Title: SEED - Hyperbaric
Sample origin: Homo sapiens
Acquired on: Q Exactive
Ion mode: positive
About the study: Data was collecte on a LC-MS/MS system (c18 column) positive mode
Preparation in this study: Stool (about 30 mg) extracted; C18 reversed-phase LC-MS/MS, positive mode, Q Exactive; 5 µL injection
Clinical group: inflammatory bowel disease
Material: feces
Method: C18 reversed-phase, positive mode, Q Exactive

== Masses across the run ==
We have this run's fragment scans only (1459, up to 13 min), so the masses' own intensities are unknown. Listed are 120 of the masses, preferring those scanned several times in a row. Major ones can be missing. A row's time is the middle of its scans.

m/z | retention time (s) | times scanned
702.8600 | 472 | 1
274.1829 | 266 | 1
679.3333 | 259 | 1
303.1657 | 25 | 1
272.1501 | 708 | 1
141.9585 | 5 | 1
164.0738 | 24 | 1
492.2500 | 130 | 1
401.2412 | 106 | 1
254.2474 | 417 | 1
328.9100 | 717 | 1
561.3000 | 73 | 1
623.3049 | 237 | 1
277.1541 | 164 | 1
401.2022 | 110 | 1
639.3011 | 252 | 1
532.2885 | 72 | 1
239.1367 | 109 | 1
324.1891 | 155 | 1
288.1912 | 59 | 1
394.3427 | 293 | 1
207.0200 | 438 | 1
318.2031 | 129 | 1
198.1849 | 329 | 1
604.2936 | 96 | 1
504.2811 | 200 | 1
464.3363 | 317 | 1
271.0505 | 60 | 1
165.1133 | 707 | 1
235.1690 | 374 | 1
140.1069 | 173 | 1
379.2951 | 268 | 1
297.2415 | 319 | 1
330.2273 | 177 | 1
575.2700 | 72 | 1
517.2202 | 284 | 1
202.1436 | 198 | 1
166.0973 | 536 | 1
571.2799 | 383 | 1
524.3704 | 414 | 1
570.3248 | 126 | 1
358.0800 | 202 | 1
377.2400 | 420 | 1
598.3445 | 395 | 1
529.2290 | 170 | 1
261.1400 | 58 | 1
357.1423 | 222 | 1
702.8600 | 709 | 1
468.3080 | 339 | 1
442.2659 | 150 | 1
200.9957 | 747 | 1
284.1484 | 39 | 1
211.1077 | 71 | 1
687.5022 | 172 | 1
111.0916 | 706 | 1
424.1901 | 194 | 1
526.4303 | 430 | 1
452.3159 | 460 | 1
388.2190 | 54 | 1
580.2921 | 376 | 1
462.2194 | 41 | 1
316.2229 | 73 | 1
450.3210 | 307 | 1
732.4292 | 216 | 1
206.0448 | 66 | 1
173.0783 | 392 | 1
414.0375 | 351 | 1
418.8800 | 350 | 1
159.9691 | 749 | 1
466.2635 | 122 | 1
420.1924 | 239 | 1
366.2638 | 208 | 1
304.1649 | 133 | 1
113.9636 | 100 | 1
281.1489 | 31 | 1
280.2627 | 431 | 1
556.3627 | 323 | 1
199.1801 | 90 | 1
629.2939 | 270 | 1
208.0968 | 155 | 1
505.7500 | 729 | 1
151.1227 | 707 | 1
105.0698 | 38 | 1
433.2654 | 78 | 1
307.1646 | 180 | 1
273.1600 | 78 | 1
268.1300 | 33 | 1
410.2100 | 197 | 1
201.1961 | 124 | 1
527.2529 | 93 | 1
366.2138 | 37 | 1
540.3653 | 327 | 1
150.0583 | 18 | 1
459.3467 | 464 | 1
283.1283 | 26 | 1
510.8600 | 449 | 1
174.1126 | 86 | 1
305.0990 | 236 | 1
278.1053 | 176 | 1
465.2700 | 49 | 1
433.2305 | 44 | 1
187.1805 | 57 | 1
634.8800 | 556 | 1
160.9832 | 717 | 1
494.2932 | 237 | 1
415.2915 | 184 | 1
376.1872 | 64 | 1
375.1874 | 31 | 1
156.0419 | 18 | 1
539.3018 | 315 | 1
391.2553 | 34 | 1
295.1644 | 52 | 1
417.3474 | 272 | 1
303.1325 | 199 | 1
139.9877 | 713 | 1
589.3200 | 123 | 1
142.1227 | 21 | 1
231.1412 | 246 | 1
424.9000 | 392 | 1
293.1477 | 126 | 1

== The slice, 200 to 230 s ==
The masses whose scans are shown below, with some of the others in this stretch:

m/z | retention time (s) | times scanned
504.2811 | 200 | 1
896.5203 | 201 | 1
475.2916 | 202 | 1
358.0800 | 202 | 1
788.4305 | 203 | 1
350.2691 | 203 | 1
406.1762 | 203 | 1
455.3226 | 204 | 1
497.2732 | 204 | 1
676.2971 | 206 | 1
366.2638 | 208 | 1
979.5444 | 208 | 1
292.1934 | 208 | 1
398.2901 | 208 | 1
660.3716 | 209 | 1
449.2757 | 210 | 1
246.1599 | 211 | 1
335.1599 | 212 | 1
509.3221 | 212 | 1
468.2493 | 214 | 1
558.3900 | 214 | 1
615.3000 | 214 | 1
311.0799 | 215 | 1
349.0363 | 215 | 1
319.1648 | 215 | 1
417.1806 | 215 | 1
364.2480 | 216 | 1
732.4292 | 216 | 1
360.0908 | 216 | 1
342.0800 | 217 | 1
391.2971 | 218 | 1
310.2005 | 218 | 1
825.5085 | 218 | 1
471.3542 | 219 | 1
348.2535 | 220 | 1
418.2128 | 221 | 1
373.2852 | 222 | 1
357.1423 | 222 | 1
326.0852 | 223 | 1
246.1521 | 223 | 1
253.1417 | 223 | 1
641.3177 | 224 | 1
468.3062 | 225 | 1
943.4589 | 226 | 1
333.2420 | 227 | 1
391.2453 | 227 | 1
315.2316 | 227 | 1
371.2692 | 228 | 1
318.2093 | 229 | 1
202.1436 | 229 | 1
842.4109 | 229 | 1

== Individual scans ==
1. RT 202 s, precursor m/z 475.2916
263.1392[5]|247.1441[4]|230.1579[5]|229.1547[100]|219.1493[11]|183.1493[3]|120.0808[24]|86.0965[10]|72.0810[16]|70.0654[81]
C25H39N4O5+; most likely C25H38N4O5 as [M+H]+. No structure assigned. Likely class: Polypeptides.
Ranked candidates for C25H38N4O5 [M+H]+: CCC(C)C(NC(=O)C1CCCN1C(=O)C(Cc1ccccc1)NC(=O)C(N)C(C)C)C(=O)O (in silico) (13%) | CC(C)CC(NC(=O)C1CCCN1C(=O)C(Cc1ccccc1)NC(=O)C(N)C(C)C)C(=O)O (in silico) (5%) | other (82%)
Assigned peaks: 70.0654 C4H8N+ | 72.0810 C4H10N+ | 86.0965 C5H12N+ | 120.0808 C8H10N+ | 219.1493 C13H19N2O+ | 229.1547 C11H21N2O3+ | 263.1392 C14H19N2O3+

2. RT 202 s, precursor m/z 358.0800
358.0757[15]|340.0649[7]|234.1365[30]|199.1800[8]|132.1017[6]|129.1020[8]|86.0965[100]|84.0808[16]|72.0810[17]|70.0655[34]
Low-mass fragments fit 132.1017 C6H14NO2+, 129.1020 C6H13N2O+, 86.0965 C5H12N+, 84.0808 C5H10N+, 72.0810 C4H10N+, 70.0655 C4H8N+.

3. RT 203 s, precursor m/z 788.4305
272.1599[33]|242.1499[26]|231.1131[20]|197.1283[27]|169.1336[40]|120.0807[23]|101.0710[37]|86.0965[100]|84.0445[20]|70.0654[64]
C37H58N9O10+; most likely C37H57N9O10 as [M+H]+. No structure assigned. Likely class: Polypeptides.
Assigned peaks: 70.0654 C4H8N+ | 84.0445 C4H6NO+ | 86.0965 C5H12N+ | 101.0710 C4H9N2O+ | 120.0807 C8H10N+ | 169.1336 C9H17N2O+ | 197.1283 C10H17N2O2+ | 231.1131 C13H15N2O2+ | 242.1499 C11H20N3O3+ | 272.1599 C12H22N3O4+

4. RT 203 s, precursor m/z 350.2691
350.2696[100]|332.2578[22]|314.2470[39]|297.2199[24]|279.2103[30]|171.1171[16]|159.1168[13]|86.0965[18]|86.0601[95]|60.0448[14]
C21H36NO3+; most likely C21H35NO3 as [M+H]+. No structure assigned.
Assigned peaks: 60.0448 C2H6NO+ | 86.0601 C4H8NO+ | 86.0965 C5H12N+ | 159.1168 C12H15+ (loss of C9H21NO3) | 171.1171 C13H15+ | 279.2103 C21H27+ | 314.2470 C21H32NO+ (loss of 2 H2O) | 332.2578 C21H34NO2+ (loss of H2O) | 350.2696 C21H36NO3+ precursor

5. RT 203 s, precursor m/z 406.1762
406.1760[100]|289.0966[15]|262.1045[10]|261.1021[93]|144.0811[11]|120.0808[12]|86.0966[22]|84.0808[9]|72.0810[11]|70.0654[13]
C23H24N3O4+; most likely C23H23N3O4 as [M+H]+. No structure assigned. Likely class: Carboxylic acids and derivatives.
Assigned peaks: 70.0654 C4H8N+ | 72.0810 C4H10N+ | 84.0808 C5H10N+ | 86.0966 C5H12N+ | 120.0808 C8H10N+ | 144.0811 C10H10N+ | 261.1021 C17H13N2O+ (loss of C6H11NO3) | 289.0966 C18H13N2O2+ (loss of C5H11NO2) | 406.1760 C23H24N3O4+ precursor

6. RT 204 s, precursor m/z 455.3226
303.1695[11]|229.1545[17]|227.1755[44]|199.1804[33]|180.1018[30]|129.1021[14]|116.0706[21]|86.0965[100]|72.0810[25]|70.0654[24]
C23H43N4O5+; most likely C23H42N4O5 as [M+H]+. No structure assigned.
Assigned peaks: 70.0654 C4H8N+ | 72.0810 C4H10N+ | 86.0965 C5H12N+ | 116.0706 C5H10NO2+ | 129.1021 C6H13N2O+ | 180.1018 C10H14NO2+ | 199.1804 C11H23N2O+ | 227.1755 C12H23N2O2+ | 229.1545 C11H21N2O3+

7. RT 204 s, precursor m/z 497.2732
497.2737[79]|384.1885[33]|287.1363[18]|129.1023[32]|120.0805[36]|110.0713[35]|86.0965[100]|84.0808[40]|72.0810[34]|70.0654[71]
Elutes with scan 1, and together they fit one molecule, C25H38N4O5, as [M+H]+ there and [M+Na]+ here. The ion is then C25H38N4NaO5+.
Assigned peaks: 70.0654 C4H8N+ | 72.0810 C4H10N+ | 84.0808 C5H10N+ | 86.0965 C5H12N+ | 110.0713 C5H8N3+ | 120.0805 C8H10N+ | 129.1023 C6H13N2O+ | 287.1363 C14H20N2NaO3+ | 384.1885 C19H27N3NaO4+ (loss of C6H11NO) | 497.2737 C25H38N4NaO5+ precursor

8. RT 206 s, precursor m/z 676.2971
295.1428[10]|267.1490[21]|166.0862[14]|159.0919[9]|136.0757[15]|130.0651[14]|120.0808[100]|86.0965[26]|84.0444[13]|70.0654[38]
Ion formula C35H42N5O9+; adduct and structure open. Likely class: Carboxylic acids and derivatives.
Assigned peaks: 70.0654 C4H8N+ | 84.0444 C4H6NO+ | 86.0965 C5H12N+ | 120.0808 C8H10N+ | 130.0651 C9H8N+ | 136.0757 C8H10NO+ | 159.0919 C10H11N2+ | 166.0862 C9H12NO2+ | 267.1490 C17H19N2O+

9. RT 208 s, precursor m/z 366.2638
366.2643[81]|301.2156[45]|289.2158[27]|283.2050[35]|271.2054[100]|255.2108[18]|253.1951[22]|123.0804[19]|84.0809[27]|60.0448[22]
Ion formula C21H36NO4+; adduct and structure open.
Assigned peaks: 60.0448 C2H6NO+ | 84.0809 C5H10N+ | 123.0804 C8H11O+ | 253.1951 C19H25+ | 255.2108 C19H27+ | 271.2054 C19H27O+ | 283.2050 C20H27O+ | 289.2158 C19H29O2+ (loss of C2H7NO2) | 301.2156 C20H29O2+ | 366.2643 C21H36NO4+ precursor

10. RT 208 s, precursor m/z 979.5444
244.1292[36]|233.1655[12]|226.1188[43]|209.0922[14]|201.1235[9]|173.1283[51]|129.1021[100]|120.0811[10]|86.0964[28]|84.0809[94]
Low-mass fragments fit 173.1283 C8H17N2O2+, 129.1021 C6H13N2O+, 120.0811 C8H10N+, 86.0964 C5H12N+, 84.0809 C5H10N+.

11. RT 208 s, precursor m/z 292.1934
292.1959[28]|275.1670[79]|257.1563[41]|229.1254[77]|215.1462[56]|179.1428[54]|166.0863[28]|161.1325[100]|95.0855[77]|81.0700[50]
Mass differences fit NH3 to 275.1670, H2O + NH3 to 257.1563. Ranked ion formulas (unconfirmed): C14H30NO3S+ 0.81. If right, neutral C14H29NO3S, [M+H]+. Under C14H30NO3S+: assigned product ions: 275.1670 C14H27O3S+, 257.1563 C14H25O2S+, 229.1254 C12H21O2S+, 215.1462 C12H23OS+, 179.1428 C12H19O+, 161.1325 C12H17+, 95.0855 C7H11+, 81.0700 C6H9+.

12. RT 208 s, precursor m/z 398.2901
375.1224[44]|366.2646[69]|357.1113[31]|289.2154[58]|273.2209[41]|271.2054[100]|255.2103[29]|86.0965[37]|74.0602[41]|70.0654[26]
Ion formula probably C22H40NO5+.
Assigned peaks: 255.2103 C19H27+ | 271.2054 C19H27O+ | 273.2209 C19H29O+ | 289.2154 C19H29O2+ | 366.2646 C21H36NO4+ (loss of CH4O)

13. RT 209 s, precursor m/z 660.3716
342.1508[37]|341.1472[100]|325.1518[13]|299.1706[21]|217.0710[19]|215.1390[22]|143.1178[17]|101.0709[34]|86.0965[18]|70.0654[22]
C32H50N7O8+; most likely C32H49N7O8 as [M+H]+. No structure assigned. Likely class: Polypeptides. A better scan would help confirm this.
Ranked candidates for C32H49N7O8 [M+H]+: CC(C)CC(NC(=O)CN)C(=O)NC(CCC(N)=O)C(=O)NC(Cc1ccccc1)C(=O)N1CCCC1C(=O)NC(C(=O)O)C(C)C (in silico) (12%) | other (88%)
Assigned peaks: 70.0654 C4H8N+ | 86.0965 C5H12N+ | 101.0709 C4H9N2O+ | 143.1178 C7H15N2O+ | 215.1390 C10H19N2O3+

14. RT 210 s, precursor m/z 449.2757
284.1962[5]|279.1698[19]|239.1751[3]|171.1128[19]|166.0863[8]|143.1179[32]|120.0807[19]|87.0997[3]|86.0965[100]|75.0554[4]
C23H37N4O5+; most likely C23H36N4O5 as [M+H]+. No structure assigned. Likely class: Polypeptides.
Assigned peaks: 86.0965 C5H12N+ | 120.0807 C8H10N+ | 143.1179 C7H15N2O+ | 166.0863 C9H12NO2+ | 171.1128 C8H15N2O2+ | 279.1698 C15H23N2O3+ (loss of C8H14N2O2) | 284.1962 C14H26N3O3+ (loss of C9H11NO2)

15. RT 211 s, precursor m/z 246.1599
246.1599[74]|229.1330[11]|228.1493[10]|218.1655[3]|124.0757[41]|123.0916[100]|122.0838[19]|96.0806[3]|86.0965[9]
C14H20N3O+; most likely C14H19N3O as [M+H]+. No structure assigned.
Assigned peaks: 86.0965 C5H12N+ (loss of C9H8N2O) | 122.0838 C7H10N2+• | 123.0916 C7H11N2+ (loss of C7H9NO) | 124.0757 C7H10NO+ (loss of C7H10N2) | 228.1493 C14H18N3+ (loss of H2O) | 229.1330 C14H17N2O+ (loss of NH3) | 246.1599 C14H20N3O+ precursor

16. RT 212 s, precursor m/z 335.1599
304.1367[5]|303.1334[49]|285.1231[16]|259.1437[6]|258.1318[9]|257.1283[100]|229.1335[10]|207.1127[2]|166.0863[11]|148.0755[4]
C17H23N2O5+; most likely C17H22N2O5 as [M+H]+. No structure assigned.
Assigned peaks: 148.0755 C9H10NO+ (loss of C8H13NO4) | 166.0863 C9H12NO2+ (loss of C8H11NO3) | 229.1335 C14H17N2O+ (loss of C3H6O4) | 257.1283 C15H17N2O2+ (loss of C2H6O3) | 259.1437 C15H19N2O2+ (loss of C2H4O3) | 285.1231 C16H17N2O3+ | 303.1334 C16H19N2O4+ (loss of CH4O)

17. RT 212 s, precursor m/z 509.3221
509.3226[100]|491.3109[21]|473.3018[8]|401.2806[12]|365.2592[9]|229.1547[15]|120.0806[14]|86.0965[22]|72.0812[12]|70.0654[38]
Ion formula probably C27H45N2O7+.
Assigned peaks: 70.0654 C4H8N+ | 72.0812 C4H10N+ | 86.0965 C5H12N+ | 120.0806 C8H10N+ | 229.1547 C11H21N2O3+ | 365.2592 C24H33N2O+ | 401.2806 C24H37N2O3+ (loss of C3H8O4) | 473.3018 C27H41N2O5+ (loss of 2 H2O) | 491.3109 C27H43N2O6+ (loss of H2O) | 509.3226 C27H45N2O7+ precursor

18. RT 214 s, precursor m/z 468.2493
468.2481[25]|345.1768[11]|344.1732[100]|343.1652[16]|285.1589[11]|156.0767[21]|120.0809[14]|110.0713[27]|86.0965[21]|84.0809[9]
Low-mass fragments fit 156.0767 C6H10N3O2+, 120.0809 C8H10N+, 110.0713 C5H8N3+, 86.0965 C5H12N+, 84.0809 C5H10N+. Ranked ion formulas (unconfirmed): C26H34N3O5+ 0.44.

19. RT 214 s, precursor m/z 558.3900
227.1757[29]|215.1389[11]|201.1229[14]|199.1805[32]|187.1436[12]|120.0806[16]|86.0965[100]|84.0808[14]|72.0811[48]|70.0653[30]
Low-mass fragments fit 120.0806 C8H10N+, 86.0965 C5H12N+, 84.0808 C5H10N+, 72.0811 C4H10N+, 70.0653 C4H8N+. Ranked ion formulas (unconfirmed): C32H52N3O5+ 0.49.

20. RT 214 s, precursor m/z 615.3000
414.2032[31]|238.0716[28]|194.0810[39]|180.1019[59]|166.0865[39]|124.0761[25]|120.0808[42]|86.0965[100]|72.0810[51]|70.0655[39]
Ion formula probably C31H43N4O9+. A better scan would help confirm this.
Assigned peaks: 70.0655 C4H8N+ | 72.0810 C4H10N+ | 86.0965 C5H12N+ | 120.0808 C8H10N+ | 124.0761 C7H10NO+ | 166.0865 C9H12NO2+ | 180.1019 C10H14NO2+ | 194.0810 C10H12NO3+ | 238.0716 C11H12NO5+ | 414.2032 C22H28N3O5+

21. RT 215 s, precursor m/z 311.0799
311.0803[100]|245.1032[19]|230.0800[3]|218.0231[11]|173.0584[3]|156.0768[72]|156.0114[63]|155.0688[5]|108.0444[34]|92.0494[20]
Putatively Sulfadimethoxine (C12H14N4O4S, [M+H]+): c1(OC)nc(NS(=O)(=O)c2ccc(N)cc2)cc(OC)n1 Could also be Sulfadoxine (COc1ncnc(NS(=O)(=O)c2ccc(N)cc2)c1OC). (Benzene and substituted derivatives).
Assigned peaks: 92.0494 C6H6N+ | 108.0444 C6H6NO+ | 156.0114 C6H6NO2S+ (loss of C6H9N3O2) | 156.0768 C6H10N3O2+ (loss of C6H5NO2S) | 218.0231 C6H8N3O4S+ (loss of C6H7N) | 245.1032 C12H13N4O2+ (loss of H2O2S) | 311.0803 C12H15N4O4S+ precursor

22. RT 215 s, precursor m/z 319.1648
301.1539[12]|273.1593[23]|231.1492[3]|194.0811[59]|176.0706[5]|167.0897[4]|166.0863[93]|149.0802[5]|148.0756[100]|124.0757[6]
Ion formula C17H23N2O4+; adduct and structure open.
Assigned peaks: 124.0757 C7H10NO+ (loss of C10H13NO3) | 148.0756 C9H10NO+ (loss of C8H13NO3) | 166.0863 C9H12NO2+ (loss of C8H11NO2) | 176.0706 C10H10NO2+ (loss of C7H13NO2) | 194.0811 C10H12NO3+ (loss of C7H11NO) | 273.1593 C16H21N2O2+ (loss of CH2O2) | 301.1539 C17H21N2O3+ (loss of H2O)

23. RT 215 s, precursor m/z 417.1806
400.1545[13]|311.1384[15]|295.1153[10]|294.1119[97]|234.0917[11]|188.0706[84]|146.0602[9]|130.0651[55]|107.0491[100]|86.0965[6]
C25H25N2O4+; most likely C25H24N2O4 as [M+H]+. No structure assigned.
Assigned peaks: 86.0965 C5H12N+ | 107.0491 C7H7O+ | 130.0651 C9H8N+ | 146.0602 C9H8NO+ | 188.0706 C11H10NO2+ | 234.0917 C16H12NO+ (loss of C9H13NO3) | 294.1119 C18H16NO3+ (loss of C7H9NO) | 311.1384 C18H19N2O3+ (loss of C7H6O) | 400.1545 C25H22NO4+ (loss of NH3)

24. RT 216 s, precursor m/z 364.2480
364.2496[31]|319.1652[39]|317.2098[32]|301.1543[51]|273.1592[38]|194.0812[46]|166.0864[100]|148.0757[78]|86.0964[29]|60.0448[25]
C21H34NO4+; most likely C21H33NO4 as [M+H]+. No structure assigned.
Ranked candidates for C21H33NO4 [M+H]+: 2-(12-hydroxydodecanoylamino)-3-phenylpropanoic acid, O=C(CCCCCCCCCCCO)NC(Cc1ccccc1)C(=O)O (40%) | other (60%)
Assigned peaks: 60.0448 C2H6NO+ | 86.0964 C5H12N+ | 148.0757 C9H10NO+ | 166.0864 C9H12NO2+ (loss of C12H22O2) | 194.0812 C10H12NO3+ (loss of C11H22O) | 364.2496 C21H34NO4+ precursor

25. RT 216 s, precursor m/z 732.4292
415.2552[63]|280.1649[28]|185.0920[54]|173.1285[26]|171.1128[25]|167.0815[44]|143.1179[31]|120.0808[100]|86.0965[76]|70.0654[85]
C36H58N7O9+; most likely C36H57N7O9 as [M+H]+. No structure assigned.
Assigned peaks: 70.0654 C4H8N+ | 86.0965 C5H12N+ | 120.0808 C8H10N+ | 143.1179 C7H15N2O+ | 167.0815 C8H11N2O2+ | 171.1128 C8H15N2O2+ | 173.1285 C8H17N2O2+ | 185.0920 C8H13N2O3+ | 280.1649 C14H22N3O3+ | 415.2552 C19H35N4O6+

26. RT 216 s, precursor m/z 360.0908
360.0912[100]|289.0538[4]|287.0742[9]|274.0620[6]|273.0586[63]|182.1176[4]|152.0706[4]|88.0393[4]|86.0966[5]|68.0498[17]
C18H16ClFN3O2+; most likely C18H15ClFN3O2 as [M+H]+. No structure assigned.
Assigned peaks: 68.0498 C4H6N+ | 88.0393 C3H6NO2+ | 152.0706 C8H10NO2+ | 273.0586 C15H11ClFN2+ (loss of C3H5NO2) | 287.0742 C16H13ClFN2+ (loss of C2H3NO2) | 360.0912 C18H16ClFN3O2+ precursor

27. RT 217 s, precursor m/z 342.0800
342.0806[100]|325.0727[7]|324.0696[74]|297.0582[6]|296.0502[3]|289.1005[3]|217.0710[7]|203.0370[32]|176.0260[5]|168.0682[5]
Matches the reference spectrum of alpha-Hydroxymidazolam. Formula C18H13ClFN3O, ion [M+H]+, structure OCc1ncc2n1-c1ccc(Cl)cc1C(c1ccccc1F)=NC2.
Assigned peaks: 203.0370 C11H8ClN2+ (loss of C7H6FNO) | 297.0582 C17H11ClFN2+ (loss of CH3NO) | 324.0696 C18H12ClFN3+ (loss of H2O) | 342.0806 C18H14ClFN3O+ precursor

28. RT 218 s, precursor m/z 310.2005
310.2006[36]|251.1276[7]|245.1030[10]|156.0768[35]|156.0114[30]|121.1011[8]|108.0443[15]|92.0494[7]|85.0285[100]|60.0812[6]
Level 3: CAR 10:3 | C17H27NO4 | [M+H]+.
Assigned peaks: 60.0812 C3H10N+ | 85.0285 C4H5O2+ | 92.0494 C6H6N+ | 108.0443 C6H6NO+ | 121.1011 C9H13+ (loss of C8H15NO4) | 251.1276 C14H19O4+ (loss of C3H9N) | 310.2006 C17H28NO4+ precursor

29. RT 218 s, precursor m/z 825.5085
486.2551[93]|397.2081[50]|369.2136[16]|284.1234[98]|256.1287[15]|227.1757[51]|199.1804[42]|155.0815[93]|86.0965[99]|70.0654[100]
Ion formula probably C39H69N8O11+.
Assigned peaks: 70.0654 C4H8N+ | 86.0965 C5H12N+ | 155.0815 C7H11N2O2+ | 199.1804 C11H23N2O+ | 227.1757 C12H23N2O2+ | 256.1287 C11H18N3O4+ | 284.1234 C12H18N3O5+ | 486.2551 C21H36N5O8+

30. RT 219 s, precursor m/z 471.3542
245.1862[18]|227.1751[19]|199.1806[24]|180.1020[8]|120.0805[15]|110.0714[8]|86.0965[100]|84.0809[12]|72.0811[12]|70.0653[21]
Ion formula C24H47N4O5+; adduct and structure open.
Assigned peaks: 70.0653 C4H8N+ | 72.0811 C4H10N+ | 84.0809 C5H10N+ | 86.0965 C5H12N+ | 110.0714 C5H8N3+ | 120.0805 C8H10N+ | 180.1020 C10H14NO2+ | 199.1806 C11H23N2O+ | 227.1751 C12H23N2O2+ | 245.1862 C12H25N2O3+

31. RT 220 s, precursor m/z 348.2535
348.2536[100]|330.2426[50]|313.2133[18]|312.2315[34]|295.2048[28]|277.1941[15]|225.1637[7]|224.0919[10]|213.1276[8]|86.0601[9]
Ion formula C21H34NO3+; adduct and structure open.
Assigned peaks: 86.0601 C4H8NO+ | 277.1941 C21H25+ | 295.2048 C21H27O+ (loss of 2 H2O + NH3) | 312.2315 C21H30NO+ (loss of 2 H2O) | 330.2426 C21H32NO2+ (loss of H2O) | 348.2536 C21H34NO3+ precursor

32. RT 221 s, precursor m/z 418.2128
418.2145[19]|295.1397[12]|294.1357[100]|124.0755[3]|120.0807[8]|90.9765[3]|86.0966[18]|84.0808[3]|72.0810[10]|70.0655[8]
Low-mass fragments fit 120.0807 C8H10N+, 86.0966 C5H12N+, 72.0810 C4H10N+, 70.0655 C4H8N+. Ranked ion formulas (unconfirmed): C25H28N3O3+ 0.26.

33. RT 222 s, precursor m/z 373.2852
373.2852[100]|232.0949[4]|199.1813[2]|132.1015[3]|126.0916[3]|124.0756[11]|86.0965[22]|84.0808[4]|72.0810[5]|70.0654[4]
Low-mass fragments fit 132.1015 C6H14NO2+, 126.0916 C7H12NO+, 124.0756 C7H10NO+, 86.0965 C5H12N+, 84.0808 C5H10N+, 72.0810 C4H10N+, 70.0654 C4H8N+. Ranked ion formulas (unconfirmed): C23H37N2O2+ 0.31.

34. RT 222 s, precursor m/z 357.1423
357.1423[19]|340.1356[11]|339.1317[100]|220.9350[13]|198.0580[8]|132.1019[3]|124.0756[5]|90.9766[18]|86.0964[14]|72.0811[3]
Ion formula probably C17H22N2NaO5+. This ion alone may not settle the call.
Assigned peaks: 86.0964 C5H12N+ | 124.0756 C7H10NO+ | 339.1317 C17H20N2NaO4+ (loss of H2O) | 357.1423 C17H22N2NaO5+ precursor

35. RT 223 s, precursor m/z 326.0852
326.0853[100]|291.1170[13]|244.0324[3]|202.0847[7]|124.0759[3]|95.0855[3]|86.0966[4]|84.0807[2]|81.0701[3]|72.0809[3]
[M+H]+ of C18H13ClFN3: Midazolam, Cc1ncc2n1-c1ccc(Cl)cc1C(c1ccccc1F)=NC2.

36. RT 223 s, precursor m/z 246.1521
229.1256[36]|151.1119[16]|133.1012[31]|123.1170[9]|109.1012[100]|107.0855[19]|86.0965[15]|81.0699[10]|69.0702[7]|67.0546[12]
Ion formula C12H24NO2S+; adduct and structure open.
Assigned peaks: 67.0546 C5H7+ (loss of C7H17NO2S) | 69.0702 C5H9+ (loss of C7H15NO2S) | 81.0699 C6H9+ (loss of C6H15NO2S) | 86.0965 C5H12N+ (loss of C7H12O2S) | 107.0855 C8H11+ | 109.1012 C8H13+ (loss of C4H11NO2S) | 123.1170 C9H15+ (loss of C3H9NO2S) | 133.1012 C10H13+ | 151.1119 C10H15O+ | 229.1256 C12H21O2S+ (loss of NH3)

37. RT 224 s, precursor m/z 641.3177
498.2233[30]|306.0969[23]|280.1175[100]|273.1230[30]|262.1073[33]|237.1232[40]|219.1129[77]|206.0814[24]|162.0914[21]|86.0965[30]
Low-mass fragments fit 86.0965 C5H12N+. Ranked ion formulas (unconfirmed): C33H45N4O9+ 0.12.

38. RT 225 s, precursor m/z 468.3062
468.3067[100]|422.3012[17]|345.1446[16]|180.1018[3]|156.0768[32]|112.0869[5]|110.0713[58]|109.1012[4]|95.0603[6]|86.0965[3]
C24H42N3O6+; most likely C24H41N3O6 as [M+H]+. No structure assigned.
Assigned peaks: 86.0965 C5H12N+ | 95.0603 C5H7N2+ | 109.1012 C8H13+ | 110.0713 C5H8N3+ | 112.0869 C5H10N3+ | 156.0768 C6H10N3O2+ | 180.1018 C10H14NO2+ | 422.3012 C23H40N3O4+ (loss of CH2O2) | 468.3067 C24H42N3O6+ precursor

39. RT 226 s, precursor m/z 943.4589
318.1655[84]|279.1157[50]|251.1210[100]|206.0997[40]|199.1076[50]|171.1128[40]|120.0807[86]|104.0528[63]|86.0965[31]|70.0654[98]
Low-mass fragments fit 171.1128 C8H15N2O2+, 120.0807 C8H10N+, 86.0965 C5H12N+, 70.0654 C4H8N+.

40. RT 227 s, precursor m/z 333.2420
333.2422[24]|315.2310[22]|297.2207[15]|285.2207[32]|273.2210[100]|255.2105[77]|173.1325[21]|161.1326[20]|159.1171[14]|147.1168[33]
Ion formula C21H33O3+; adduct and structure open.
Assigned peaks: 147.1168 C11H15+ (loss of C10H18O3) | 159.1171 C12H15+ (loss of C9H18O3) | 161.1326 C12H17+ (loss of C9H16O3) | 173.1325 C13H17+ (loss of C8H16O3) | 255.2105 C19H27+ (loss of C2H6O3) | 273.2210 C19H29O+ (loss of C2H4O2) | 285.2207 C20H29O+ (loss of CH4O2) | 297.2207 C21H29O+ (loss of 2 H2O) | 315.2310 C21H31O2+ (loss of H2O) | 333.2422 C21H33O3+ precursor

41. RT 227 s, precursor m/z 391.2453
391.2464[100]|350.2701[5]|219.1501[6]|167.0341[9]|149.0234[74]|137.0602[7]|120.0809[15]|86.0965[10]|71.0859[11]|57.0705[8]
Low-mass fragments fit 137.0602 C8H9O2+, 120.0809 C8H10N+, 86.0965 C5H12N+, 71.0859 C5H11+, 57.0705 C4H9+.

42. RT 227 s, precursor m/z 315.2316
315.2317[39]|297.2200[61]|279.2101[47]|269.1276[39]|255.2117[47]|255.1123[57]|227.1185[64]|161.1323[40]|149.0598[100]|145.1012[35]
Mass differences fit 2 H2O to 279.2101, C2H4O2 to 255.2117. Low-mass fragments fit 161.1323 C12H17+, 145.1012 C11H13+.

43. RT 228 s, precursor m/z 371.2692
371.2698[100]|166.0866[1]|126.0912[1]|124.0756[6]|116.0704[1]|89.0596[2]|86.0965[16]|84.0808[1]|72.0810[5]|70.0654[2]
Ion formula probably C23H35N2O2+.
Assigned peaks: 70.0654 C4H8N+ | 72.0810 C4H10N+ | 84.0808 C5H10N+ | 86.0965 C5H12N+ | 116.0704 C5H10NO2+ | 124.0756 C7H10NO+ | 126.0912 C7H12NO+ | 166.0866 C9H12NO2+ | 371.2698 C23H35N2O2+ precursor

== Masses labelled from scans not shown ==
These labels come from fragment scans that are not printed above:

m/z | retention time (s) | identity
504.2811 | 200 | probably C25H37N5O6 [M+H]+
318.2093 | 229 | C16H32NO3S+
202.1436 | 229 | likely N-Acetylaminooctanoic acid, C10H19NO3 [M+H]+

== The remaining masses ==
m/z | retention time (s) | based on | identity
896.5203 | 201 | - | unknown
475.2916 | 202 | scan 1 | probably C25H38N4O5 [M+H]+
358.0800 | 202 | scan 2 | unknown
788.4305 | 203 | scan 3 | probably C37H57N9O10 [M+H]+
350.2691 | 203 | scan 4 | probably C21H35NO3 [M+H]+
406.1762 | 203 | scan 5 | probably C23H23N3O4 [M+H]+
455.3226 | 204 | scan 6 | probably C23H42N4O5 [M+H]+
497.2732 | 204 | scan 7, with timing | probably [M+Na]+ of the molecule that gives 475.2916 (C25H38N4O5)
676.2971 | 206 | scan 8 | C35H42N5O9+
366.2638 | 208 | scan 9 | C21H36NO4+
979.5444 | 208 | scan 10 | unknown
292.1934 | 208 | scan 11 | unknown
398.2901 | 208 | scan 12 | tentatively C22H40NO5+
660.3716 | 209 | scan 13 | probably C32H49N7O8 [M+H]+
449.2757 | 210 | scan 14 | probably C23H36N4O5 [M+H]+
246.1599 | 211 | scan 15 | probably C14H19N3O [M+H]+
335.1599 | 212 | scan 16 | probably C17H22N2O5 [M+H]+
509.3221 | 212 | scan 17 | tentatively C27H45N2O7+
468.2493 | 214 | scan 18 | unknown
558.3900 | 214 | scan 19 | unknown
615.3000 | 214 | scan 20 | tentatively C31H43N4O9+
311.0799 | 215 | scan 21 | putatively Sulfadimethoxine or an isomer, C12H14N4O4S [M+H]+, often an added standard
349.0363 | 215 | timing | probably [M+K]+ of the molecule that gives 311.0799 (putatively Sulfadimethoxine or an isomer), often an added standard
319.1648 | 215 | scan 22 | C17H23N2O4+
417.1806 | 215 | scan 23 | probably C25H24N2O4 [M+H]+
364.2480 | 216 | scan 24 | probably C21H33NO4 [M+H]+
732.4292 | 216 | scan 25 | probably C36H57N7O9 [M+H]+
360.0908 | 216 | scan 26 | probably C18H15ClFN3O2 [M+H]+
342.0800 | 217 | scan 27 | putatively alpha-Hydroxymidazolam, C18H13ClFN3O [M+H]+
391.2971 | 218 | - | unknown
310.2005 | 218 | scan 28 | CAR 10:3, C17H27NO4 [M+H]+
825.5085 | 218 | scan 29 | tentatively C39H69N8O11+
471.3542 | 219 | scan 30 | C24H47N4O5+
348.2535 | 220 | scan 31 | C21H34NO3+
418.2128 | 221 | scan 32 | unknown
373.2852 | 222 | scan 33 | unknown
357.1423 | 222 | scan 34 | tentatively C17H22N2NaO5+
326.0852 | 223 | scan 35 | likely Midazolam, C18H13ClFN3 [M+H]+
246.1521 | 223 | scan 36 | C12H24NO2S+
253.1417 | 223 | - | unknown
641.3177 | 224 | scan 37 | unknown
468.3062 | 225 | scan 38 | probably C24H41N3O6 [M+H]+
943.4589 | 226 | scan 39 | unknown
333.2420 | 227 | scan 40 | C21H33O3+
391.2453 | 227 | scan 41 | unknown
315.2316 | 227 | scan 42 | unknown
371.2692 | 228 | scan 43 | tentatively C23H35N2O2+
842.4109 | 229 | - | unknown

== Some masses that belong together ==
- At 202 s, 2 masses probably come from one molecule, C25H38N4O5: 475.2916 [M+H]+ and 497.2732 [M+Na]+.
- At 215 s, 2 masses probably come from one molecule, putatively Sulfadimethoxine or an isomer (C12H14N4O4S), often an added standard: 311.0799 [M+H]+ and 349.0363 [M+K]+.